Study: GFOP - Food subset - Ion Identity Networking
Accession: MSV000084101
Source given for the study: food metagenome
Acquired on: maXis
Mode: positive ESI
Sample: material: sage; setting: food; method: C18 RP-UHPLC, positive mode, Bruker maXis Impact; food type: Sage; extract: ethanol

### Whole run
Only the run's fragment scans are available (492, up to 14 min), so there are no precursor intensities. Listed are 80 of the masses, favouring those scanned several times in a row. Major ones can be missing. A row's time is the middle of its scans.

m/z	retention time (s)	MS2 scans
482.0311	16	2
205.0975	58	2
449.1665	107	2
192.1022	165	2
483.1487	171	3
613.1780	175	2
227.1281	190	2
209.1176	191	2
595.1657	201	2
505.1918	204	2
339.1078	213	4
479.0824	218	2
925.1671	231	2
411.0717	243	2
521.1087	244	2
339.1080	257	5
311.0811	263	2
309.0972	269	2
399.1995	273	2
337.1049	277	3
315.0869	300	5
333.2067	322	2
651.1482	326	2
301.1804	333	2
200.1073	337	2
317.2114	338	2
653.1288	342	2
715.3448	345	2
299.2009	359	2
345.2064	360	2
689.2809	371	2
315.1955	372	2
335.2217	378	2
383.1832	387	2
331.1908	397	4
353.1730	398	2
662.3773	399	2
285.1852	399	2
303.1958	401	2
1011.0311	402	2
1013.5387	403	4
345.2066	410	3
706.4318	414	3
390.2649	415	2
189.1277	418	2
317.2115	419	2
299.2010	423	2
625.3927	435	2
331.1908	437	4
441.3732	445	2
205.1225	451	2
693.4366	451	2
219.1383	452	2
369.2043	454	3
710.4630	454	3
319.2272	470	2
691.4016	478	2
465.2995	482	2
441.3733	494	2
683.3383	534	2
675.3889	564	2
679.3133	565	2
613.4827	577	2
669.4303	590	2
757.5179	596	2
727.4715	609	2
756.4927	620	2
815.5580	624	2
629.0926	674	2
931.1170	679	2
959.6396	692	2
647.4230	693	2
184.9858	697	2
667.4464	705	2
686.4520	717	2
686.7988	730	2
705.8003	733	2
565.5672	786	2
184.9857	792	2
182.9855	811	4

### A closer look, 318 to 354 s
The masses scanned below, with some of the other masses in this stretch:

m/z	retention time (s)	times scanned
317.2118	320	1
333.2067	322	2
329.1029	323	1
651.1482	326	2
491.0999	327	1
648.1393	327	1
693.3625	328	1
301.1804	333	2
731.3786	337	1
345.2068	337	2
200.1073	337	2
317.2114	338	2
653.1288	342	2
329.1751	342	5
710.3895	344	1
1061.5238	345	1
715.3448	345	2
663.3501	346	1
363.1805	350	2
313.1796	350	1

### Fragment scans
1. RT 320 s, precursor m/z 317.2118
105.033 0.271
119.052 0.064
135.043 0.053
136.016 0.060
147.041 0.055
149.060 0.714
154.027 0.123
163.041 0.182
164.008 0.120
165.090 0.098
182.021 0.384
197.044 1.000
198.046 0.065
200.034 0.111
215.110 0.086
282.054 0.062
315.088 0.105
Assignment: Tentative composition C20H29O3+. Much of the strong signal is not assigned to this ion.

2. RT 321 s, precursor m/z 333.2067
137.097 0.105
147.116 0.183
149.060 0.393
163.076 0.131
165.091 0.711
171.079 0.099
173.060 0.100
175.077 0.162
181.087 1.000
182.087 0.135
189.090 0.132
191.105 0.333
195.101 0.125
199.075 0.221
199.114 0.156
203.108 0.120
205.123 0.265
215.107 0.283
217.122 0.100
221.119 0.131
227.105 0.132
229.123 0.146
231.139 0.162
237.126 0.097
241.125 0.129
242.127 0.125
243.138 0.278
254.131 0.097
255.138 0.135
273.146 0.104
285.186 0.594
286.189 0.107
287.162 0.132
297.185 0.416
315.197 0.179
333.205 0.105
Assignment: Likely formula C20H28O4 ([M+H]+, ion C20H29O4+). Confidence 0.94.
Peak assignments:
333.205 C20H29O4+ (precursor)
315.197 C20H27O3+ loss of H2O
297.185 C20H25O2+ loss of 2 H2O
285.186 C19H25O2+ loss of CH4O2
255.138 C17H19O2+
243.138 C16H19O2+ loss of C4H10O2
229.123 C15H17O2+
217.122 C14H17O2+
215.107 C14H15O2+
205.123 C13H17O2+
195.101 C11H15O3+
189.090 C12H13O2+
181.087 C10H13O3+
173.060 C11H9O2+
165.091 C10H13O2+
163.076 C10H11O2+
149.060 C9H9O2+
137.097 C9H13O+

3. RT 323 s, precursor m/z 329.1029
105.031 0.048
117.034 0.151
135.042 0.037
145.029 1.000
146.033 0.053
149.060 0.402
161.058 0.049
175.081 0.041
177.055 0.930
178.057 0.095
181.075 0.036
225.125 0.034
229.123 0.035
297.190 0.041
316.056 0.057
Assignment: Likely formula C18H16O6 ([M+H]+, ion C18H17O6+). Confidence 0.84.
Peak assignments:
177.055 C10H9O3+
149.060 C9H9O2+
145.029 C9H5O2+
117.034 C8H5O+

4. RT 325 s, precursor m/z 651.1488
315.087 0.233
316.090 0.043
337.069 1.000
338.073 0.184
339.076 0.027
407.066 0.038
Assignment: Ion formula C34H28NaO12+; adduct and structure open. Confidence 0.96. Class: Isoflavonoids.
Peak assignments:
337.069 C17H14NaO6+
315.087 C17H15O6+

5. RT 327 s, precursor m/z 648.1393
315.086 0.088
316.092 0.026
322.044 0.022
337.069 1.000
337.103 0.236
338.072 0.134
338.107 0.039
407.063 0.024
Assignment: Ranked ion formulas (unconfirmed): C29H30NO14S+, score 0.81. Assuming C29H30NO14S+: assigned product ions: 337.069 C23H13OS+, 315.086 C17H15O6+.

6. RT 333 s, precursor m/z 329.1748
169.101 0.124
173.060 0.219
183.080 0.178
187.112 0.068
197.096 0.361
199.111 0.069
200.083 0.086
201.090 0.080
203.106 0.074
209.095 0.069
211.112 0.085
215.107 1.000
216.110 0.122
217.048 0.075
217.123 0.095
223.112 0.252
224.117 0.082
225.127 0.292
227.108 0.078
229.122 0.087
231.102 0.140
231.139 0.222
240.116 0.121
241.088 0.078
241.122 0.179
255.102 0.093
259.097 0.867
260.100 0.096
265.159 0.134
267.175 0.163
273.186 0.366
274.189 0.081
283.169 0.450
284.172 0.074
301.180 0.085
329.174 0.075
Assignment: Ion formula C20H25O4+; adduct and structure open. Confidence 1.00.
Peak assignments:
329.174 C20H25O4+ (precursor)
301.180 C19H25O3+ loss of CO
283.169 C19H23O2+ loss of CH2O2
273.186 C18H25O2+ loss of C2O2
267.175 C19H23O+ loss of CH2O3
265.159 C19H21O+ loss of CH2O2 + H2O
259.097 C15H15O4+ loss of C5H10
255.102 C16H15O3+ loss of C4H10O
241.122 C16H17O2+ loss of C4H8O2
231.139 C15H19O2+ loss of C5H6O2
231.102 C14H15O3+ loss of C6H10O
229.122 C15H17O2+
225.127 C16H17O+
223.112 C16H15O+
217.123 C14H17O2+
215.107 C14H15O2+
211.112 C15H15O+
209.095 C15H13O+
203.106 C13H15O2+
201.090 C13H13O2+
199.111 C14H15O+
197.096 C14H13O+
187.112 C13H15O+
183.080 C13H11O+
173.060 C11H9O2+
169.101 C13H13+

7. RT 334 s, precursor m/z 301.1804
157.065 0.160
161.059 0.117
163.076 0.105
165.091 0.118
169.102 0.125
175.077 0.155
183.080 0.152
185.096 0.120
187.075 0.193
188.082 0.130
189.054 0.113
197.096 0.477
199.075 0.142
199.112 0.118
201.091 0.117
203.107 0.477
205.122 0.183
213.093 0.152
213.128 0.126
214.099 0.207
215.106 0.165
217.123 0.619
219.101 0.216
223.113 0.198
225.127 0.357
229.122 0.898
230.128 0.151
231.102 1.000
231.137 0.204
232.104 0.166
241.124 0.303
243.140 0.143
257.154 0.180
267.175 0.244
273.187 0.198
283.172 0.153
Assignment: Ion formula C19H25O3+; adduct and structure open. Confidence 0.97.
Peak assignments:
257.154 C17H21O2+ loss of C2H4O
231.102 C14H15O3+ loss of C5H10
229.122 C15H17O2+ loss of C4H8O
225.127 C16H17O+ loss of C3H8O2
219.101 C13H15O3+ loss of C6H10
217.123 C14H17O2+ loss of C5H8O
215.106 C14H15O2+ loss of C5H10O
214.099 C14H14O2+•
213.128 C15H17O+ loss of C4H8O2
205.122 C13H17O2+ loss of C6H8O
203.107 C13H15O2+ loss of C6H10O
201.091 C13H13O2+
199.112 C14H15O+
199.075 C13H11O2+
197.096 C14H13O+
189.054 C11H9O3+
188.082 C12H12O2+•
187.075 C12H11O2+
185.096 C13H13O+
183.080 C13H11O+
169.102 C13H13+
165.091 C10H13O2+
163.076 C10H11O2+
161.059 C10H9O2+
157.065 C11H9O+

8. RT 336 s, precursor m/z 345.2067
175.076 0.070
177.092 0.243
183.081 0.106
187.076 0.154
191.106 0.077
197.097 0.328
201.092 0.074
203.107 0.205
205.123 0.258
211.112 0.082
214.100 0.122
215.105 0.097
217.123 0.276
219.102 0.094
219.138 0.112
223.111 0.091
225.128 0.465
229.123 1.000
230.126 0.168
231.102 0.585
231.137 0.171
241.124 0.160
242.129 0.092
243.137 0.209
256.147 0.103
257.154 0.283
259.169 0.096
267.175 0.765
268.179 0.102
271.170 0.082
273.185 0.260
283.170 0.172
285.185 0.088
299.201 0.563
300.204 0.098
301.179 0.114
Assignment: Likely formula C21H28O4 ([M+H]+, ion C21H29O4+). Confidence 0.91. Class: Prenol lipids.
Candidates for C21H28O4 [M+H]+, with the chance of each:
16% COc1c(C(C)C)cc2c(c1O)C13CCC(OC1=O)C(C)(C)C3CC2
7% COc1c(C(C)C)cc2c(c1O)C13CCCC(C)(C)C1CC2OC3=O
6% CC(C)c1cc2c(c(O)c1O)C13CCCC(C)(C)C1CCC2OC3=O
3% COc1c(C(C)C)cc2c(c1O)CC13CCCC(C)(C(=O)O1)C3CC2
68% something else
Peak assignments:
301.179 C19H25O3+ loss of C2H4O
299.201 C20H27O2+ loss of CH2O2
285.185 C19H25O2+ loss of C2H4O2
283.170 C19H23O2+ loss of C2H6O2
273.185 C18H25O2+ loss of C3H4O2
271.170 C18H23O2+ loss of C3H6O2
267.175 C19H23O+ loss of C2H6O3
259.169 C17H23O2+ loss of C4H6O2
257.154 C17H21O2+ loss of C4H8O2
256.147 C17H20O2+•
231.102 C14H15O3+
229.123 C15H17O2+
225.128 C16H17O+
219.138 C14H19O2+
219.102 C13H15O3+
217.123 C14H17O2+
214.100 C14H14O2+•
211.112 C15H15O+
205.123 C13H17O2+
203.107 C13H15O2+
197.097 C14H13O+
191.106 C12H15O2+
187.076 C12H11O2+
183.081 C13H11O+
177.092 C11H13O2+
175.076 C11H11O2+

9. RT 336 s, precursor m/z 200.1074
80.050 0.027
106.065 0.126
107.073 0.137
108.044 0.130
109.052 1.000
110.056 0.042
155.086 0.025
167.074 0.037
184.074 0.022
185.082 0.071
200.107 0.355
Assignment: Likely formula C13H13NO ([M+H]+, ion C13H14NO+). Confidence 0.99. Class: Benzene and substituted derivatives.
Peak assignments:
200.107 C13H14NO+ (precursor)
109.052 C6H7NO+•
108.044 C6H6NO+ loss of C7H8
107.073 C7H9N+•
106.065 C7H8N+ loss of C6H6O

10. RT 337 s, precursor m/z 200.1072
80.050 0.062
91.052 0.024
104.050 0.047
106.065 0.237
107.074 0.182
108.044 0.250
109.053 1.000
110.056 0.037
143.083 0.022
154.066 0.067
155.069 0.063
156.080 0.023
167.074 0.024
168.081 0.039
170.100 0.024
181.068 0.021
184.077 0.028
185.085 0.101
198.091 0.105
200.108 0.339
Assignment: [M+H]+ of C13H13NO; a weak lead is 3-(4-methylanilino)phenol, Cc1ccc(Nc2cccc(O)c2)cc1 or something close to it. Confidence 0.50. Class: Benzene and substituted derivatives.
Peak assignments:
200.108 C13H14NO+ (precursor)
154.066 C11H8N+ loss of C2H6O
109.053 C6H7NO+•
108.044 C6H6NO+ loss of C7H8
107.074 C7H9N+•
106.065 C7H8N+ loss of C6H6O
104.050 C7H6N+ loss of C6H8O
80.050 C5H6N+

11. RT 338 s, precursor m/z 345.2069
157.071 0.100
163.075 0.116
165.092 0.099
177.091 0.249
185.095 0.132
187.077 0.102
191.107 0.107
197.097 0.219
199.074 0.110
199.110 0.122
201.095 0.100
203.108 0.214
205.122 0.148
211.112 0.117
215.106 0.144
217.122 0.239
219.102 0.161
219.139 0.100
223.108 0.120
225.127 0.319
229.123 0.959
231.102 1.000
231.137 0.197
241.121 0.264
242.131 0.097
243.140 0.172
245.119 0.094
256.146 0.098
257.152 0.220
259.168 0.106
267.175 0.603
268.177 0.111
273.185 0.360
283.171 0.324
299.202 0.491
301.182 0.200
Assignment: Likely formula C21H28O4 ([M+H]+, ion C21H29O4+). Confidence 0.88.
Candidates for C21H28O4 [M+H]+, with the chance of each:
16% COc1c(C(C)C)cc2c(c1O)C13CCC(OC1=O)C(C)(C)C3CC2
7% COc1c(C(C)C)cc2c(c1O)C13CCCC(C)(C)C1CC2OC3=O
6% CC(C)c1cc2c(c(O)c1O)C13CCCC(C)(C)C1CCC2OC3=O
3% COc1c(C(C)C)cc2c(c1O)CC13CCCC(C)(C(=O)O1)C3CC2
68% something else
Peak assignments:
273.185 C18H25O2+ loss of C3H4O2
267.175 C19H23O+ loss of C2H6O3
231.137 C15H19O2+
231.102 C14H15O3+
225.127 C16H17O+
219.139 C14H19O2+
219.102 C13H15O3+
217.122 C14H17O2+
215.106 C14H15O2+
211.112 C15H15O+
205.122 C13H17O2+
197.097 C14H13O+
191.107 C12H15O2+
185.095 C13H13O+
177.091 C11H13O2+
165.092 C10H13O2+
163.075 C10H11O2+

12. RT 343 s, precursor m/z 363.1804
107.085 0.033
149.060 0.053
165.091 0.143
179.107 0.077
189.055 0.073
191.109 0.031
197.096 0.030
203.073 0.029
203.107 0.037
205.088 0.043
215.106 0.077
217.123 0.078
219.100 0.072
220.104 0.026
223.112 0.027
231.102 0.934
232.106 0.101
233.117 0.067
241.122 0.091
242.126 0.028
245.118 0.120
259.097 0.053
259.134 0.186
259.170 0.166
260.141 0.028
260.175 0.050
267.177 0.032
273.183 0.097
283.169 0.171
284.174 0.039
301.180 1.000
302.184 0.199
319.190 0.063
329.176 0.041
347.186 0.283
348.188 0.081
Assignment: Likely formula C20H26O6 ([M+H]+, ion C20H27O6+). Confidence 0.94.
Peak assignments:
319.190 C19H27O4+ loss of CO2
301.180 C19H25O3+ loss of CH2O3
283.169 C19H23O2+ loss of CH4O4
259.170 C17H23O2+
259.097 C15H15O4+
245.118 C15H17O3+
241.122 C16H17O2+
233.117 C14H17O3+
231.102 C14H15O3+
217.123 C14H17O2+
215.106 C14H15O2+
189.055 C11H9O3+
179.107 C11H15O2+
165.091 C10H13O2+
149.060 C9H9O2+

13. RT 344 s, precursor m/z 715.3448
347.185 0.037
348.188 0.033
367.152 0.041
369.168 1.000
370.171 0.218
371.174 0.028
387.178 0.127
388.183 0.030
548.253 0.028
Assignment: Tentative composition C40H52NaO10+. Confidence 0.81.
Peak assignments:
387.178 C20H28NaO6+
369.168 C20H26NaO5+
367.152 C20H24NaO5+

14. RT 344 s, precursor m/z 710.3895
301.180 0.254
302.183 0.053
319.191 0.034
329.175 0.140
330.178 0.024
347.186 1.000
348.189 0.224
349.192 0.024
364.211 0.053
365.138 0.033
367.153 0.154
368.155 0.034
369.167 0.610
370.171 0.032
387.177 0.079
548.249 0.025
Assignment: Tentative composition C40H56NO10+. This ion alone may not settle the call. Confidence 0.80.
Peak assignments:
367.153 C22H23O5+
364.211 C20H30NO5+
347.186 C20H27O5+
329.175 C20H25O4+
301.180 C19H25O3+

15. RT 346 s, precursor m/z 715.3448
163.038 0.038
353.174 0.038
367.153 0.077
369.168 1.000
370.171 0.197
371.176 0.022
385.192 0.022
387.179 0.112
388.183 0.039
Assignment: Tentative composition C40H52NaO10+. Confidence 0.81.
Peak assignments:
369.168 C20H26NaO5+

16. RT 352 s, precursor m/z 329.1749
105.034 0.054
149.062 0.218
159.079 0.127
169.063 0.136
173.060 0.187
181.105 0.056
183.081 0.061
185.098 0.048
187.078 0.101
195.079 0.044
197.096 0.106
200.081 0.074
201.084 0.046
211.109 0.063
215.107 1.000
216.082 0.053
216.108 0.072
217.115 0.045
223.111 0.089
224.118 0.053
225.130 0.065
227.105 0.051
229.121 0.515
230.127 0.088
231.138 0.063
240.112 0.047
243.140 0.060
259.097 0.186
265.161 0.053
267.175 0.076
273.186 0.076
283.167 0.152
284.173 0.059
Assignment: Likely formula C20H24O4 ([M+H]+, ion C20H25O4+). Confidence 0.79.
Candidates for C20H24O4 [M+H]+, with the chance of each:
14% Triptoquinone A, CC1=C(C(=O)O)CCC2(C)C3=C(CCC12)C(=O)C(C(C)C)=CC3=O
86% something else
Peak assignments:
267.175 C19H23O+ loss of CH2O3
259.097 C15H15O4+ loss of C5H10
231.138 C15H19O2+ loss of C5H6O2
223.111 C16H15O+
215.107 C14H15O2+
197.096 C14H13O+
183.081 C13H11O+
173.060 C11H9O2+
105.034 C7H5O+

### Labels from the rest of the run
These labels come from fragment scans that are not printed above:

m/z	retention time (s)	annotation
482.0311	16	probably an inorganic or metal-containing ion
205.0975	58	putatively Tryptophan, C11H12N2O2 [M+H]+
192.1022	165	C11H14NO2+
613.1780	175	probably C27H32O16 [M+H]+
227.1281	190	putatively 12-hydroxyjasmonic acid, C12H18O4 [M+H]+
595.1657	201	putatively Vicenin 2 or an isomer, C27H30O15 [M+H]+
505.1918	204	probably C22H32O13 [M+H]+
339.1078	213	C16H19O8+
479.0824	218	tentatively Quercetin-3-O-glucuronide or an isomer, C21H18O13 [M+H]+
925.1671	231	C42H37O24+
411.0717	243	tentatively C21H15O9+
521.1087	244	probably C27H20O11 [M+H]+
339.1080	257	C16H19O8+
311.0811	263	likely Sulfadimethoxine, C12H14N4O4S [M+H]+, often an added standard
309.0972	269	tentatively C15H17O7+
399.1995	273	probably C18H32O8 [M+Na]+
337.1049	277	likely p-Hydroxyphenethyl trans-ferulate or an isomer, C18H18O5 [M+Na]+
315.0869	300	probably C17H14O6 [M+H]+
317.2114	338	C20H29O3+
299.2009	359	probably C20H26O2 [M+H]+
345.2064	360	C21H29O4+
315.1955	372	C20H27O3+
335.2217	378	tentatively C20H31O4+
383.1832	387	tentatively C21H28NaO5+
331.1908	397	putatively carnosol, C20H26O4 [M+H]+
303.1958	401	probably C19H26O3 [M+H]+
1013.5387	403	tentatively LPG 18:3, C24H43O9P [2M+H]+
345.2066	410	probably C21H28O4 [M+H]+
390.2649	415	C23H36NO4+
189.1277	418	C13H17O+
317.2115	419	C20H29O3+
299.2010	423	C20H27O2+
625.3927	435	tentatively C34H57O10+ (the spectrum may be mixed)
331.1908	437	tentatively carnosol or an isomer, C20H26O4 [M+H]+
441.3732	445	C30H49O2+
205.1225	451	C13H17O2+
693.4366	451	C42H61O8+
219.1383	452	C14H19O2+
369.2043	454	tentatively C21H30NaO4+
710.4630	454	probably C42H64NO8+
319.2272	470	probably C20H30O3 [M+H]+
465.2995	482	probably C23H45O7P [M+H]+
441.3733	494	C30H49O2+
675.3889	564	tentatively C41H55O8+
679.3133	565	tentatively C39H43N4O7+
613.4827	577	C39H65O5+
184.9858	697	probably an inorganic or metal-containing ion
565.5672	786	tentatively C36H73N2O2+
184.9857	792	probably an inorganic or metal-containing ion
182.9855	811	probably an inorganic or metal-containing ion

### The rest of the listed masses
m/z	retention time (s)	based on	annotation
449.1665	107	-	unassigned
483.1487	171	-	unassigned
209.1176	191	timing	probably [M+H-H2O]+ of the molecule that gives 227.1281 (putatively 12-hydroxyjasmonic acid)
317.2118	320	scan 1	tentatively C20H29O3+ (the spectrum may be mixed)
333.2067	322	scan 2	probably C20H28O4 [M+H]+
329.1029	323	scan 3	probably C18H16O6 [M+H]+
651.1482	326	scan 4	C34H28NaO12+
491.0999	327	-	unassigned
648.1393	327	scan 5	unassigned
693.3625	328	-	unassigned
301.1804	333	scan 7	C19H25O3+
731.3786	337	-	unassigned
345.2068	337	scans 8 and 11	probably C21H28O4 [M+H]+
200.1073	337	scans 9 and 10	tentatively 3-(4-methylanilino)phenol or an isomer, C13H13NO [M+H]+
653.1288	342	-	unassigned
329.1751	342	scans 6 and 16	probably C20H24O4 [M+H]+
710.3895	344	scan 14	tentatively C40H56NO10+
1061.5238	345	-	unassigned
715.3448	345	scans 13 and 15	tentatively C40H52NaO10+
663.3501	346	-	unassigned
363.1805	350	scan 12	probably C20H26O6 [M+H]+
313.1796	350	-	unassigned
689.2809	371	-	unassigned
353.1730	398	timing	probably [M+Na]+ of the molecule that gives 331.1908 (putatively carnosol)
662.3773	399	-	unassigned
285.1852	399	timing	probably [M+H-H2O]+ of the molecule that gives 303.1958 (C19H26O3)
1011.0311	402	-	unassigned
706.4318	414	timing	probably [2M+NH4]+ of the molecule that gives 345.2066 (C21H28O4)
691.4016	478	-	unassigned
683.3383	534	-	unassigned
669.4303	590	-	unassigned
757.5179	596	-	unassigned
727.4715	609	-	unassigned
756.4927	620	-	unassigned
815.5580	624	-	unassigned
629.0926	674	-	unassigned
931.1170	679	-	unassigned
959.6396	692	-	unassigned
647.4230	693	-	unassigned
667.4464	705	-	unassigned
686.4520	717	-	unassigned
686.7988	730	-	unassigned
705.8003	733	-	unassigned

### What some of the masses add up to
- At 190 s, 2 masses probably come from one molecule, putatively 12-hydroxyjasmonic acid (C12H18O4): 227.1281 [M+H]+ and 209.1176 [M+H-H2O]+.
- At 397 s, 2 masses probably come from one molecule, putatively carnosol (C20H26O4): 331.1908 [M+H]+ and 353.1730 [M+Na]+.
- At 401 s, 2 masses probably come from one molecule, C19H26O3: 303.1958 [M+H]+ and 285.1852 [M+H-H2O]+.
- At 410 s, 2 masses probably come from one molecule, C21H28O4: 345.2066 [M+H]+ and 706.4318 [2M+NH4]+.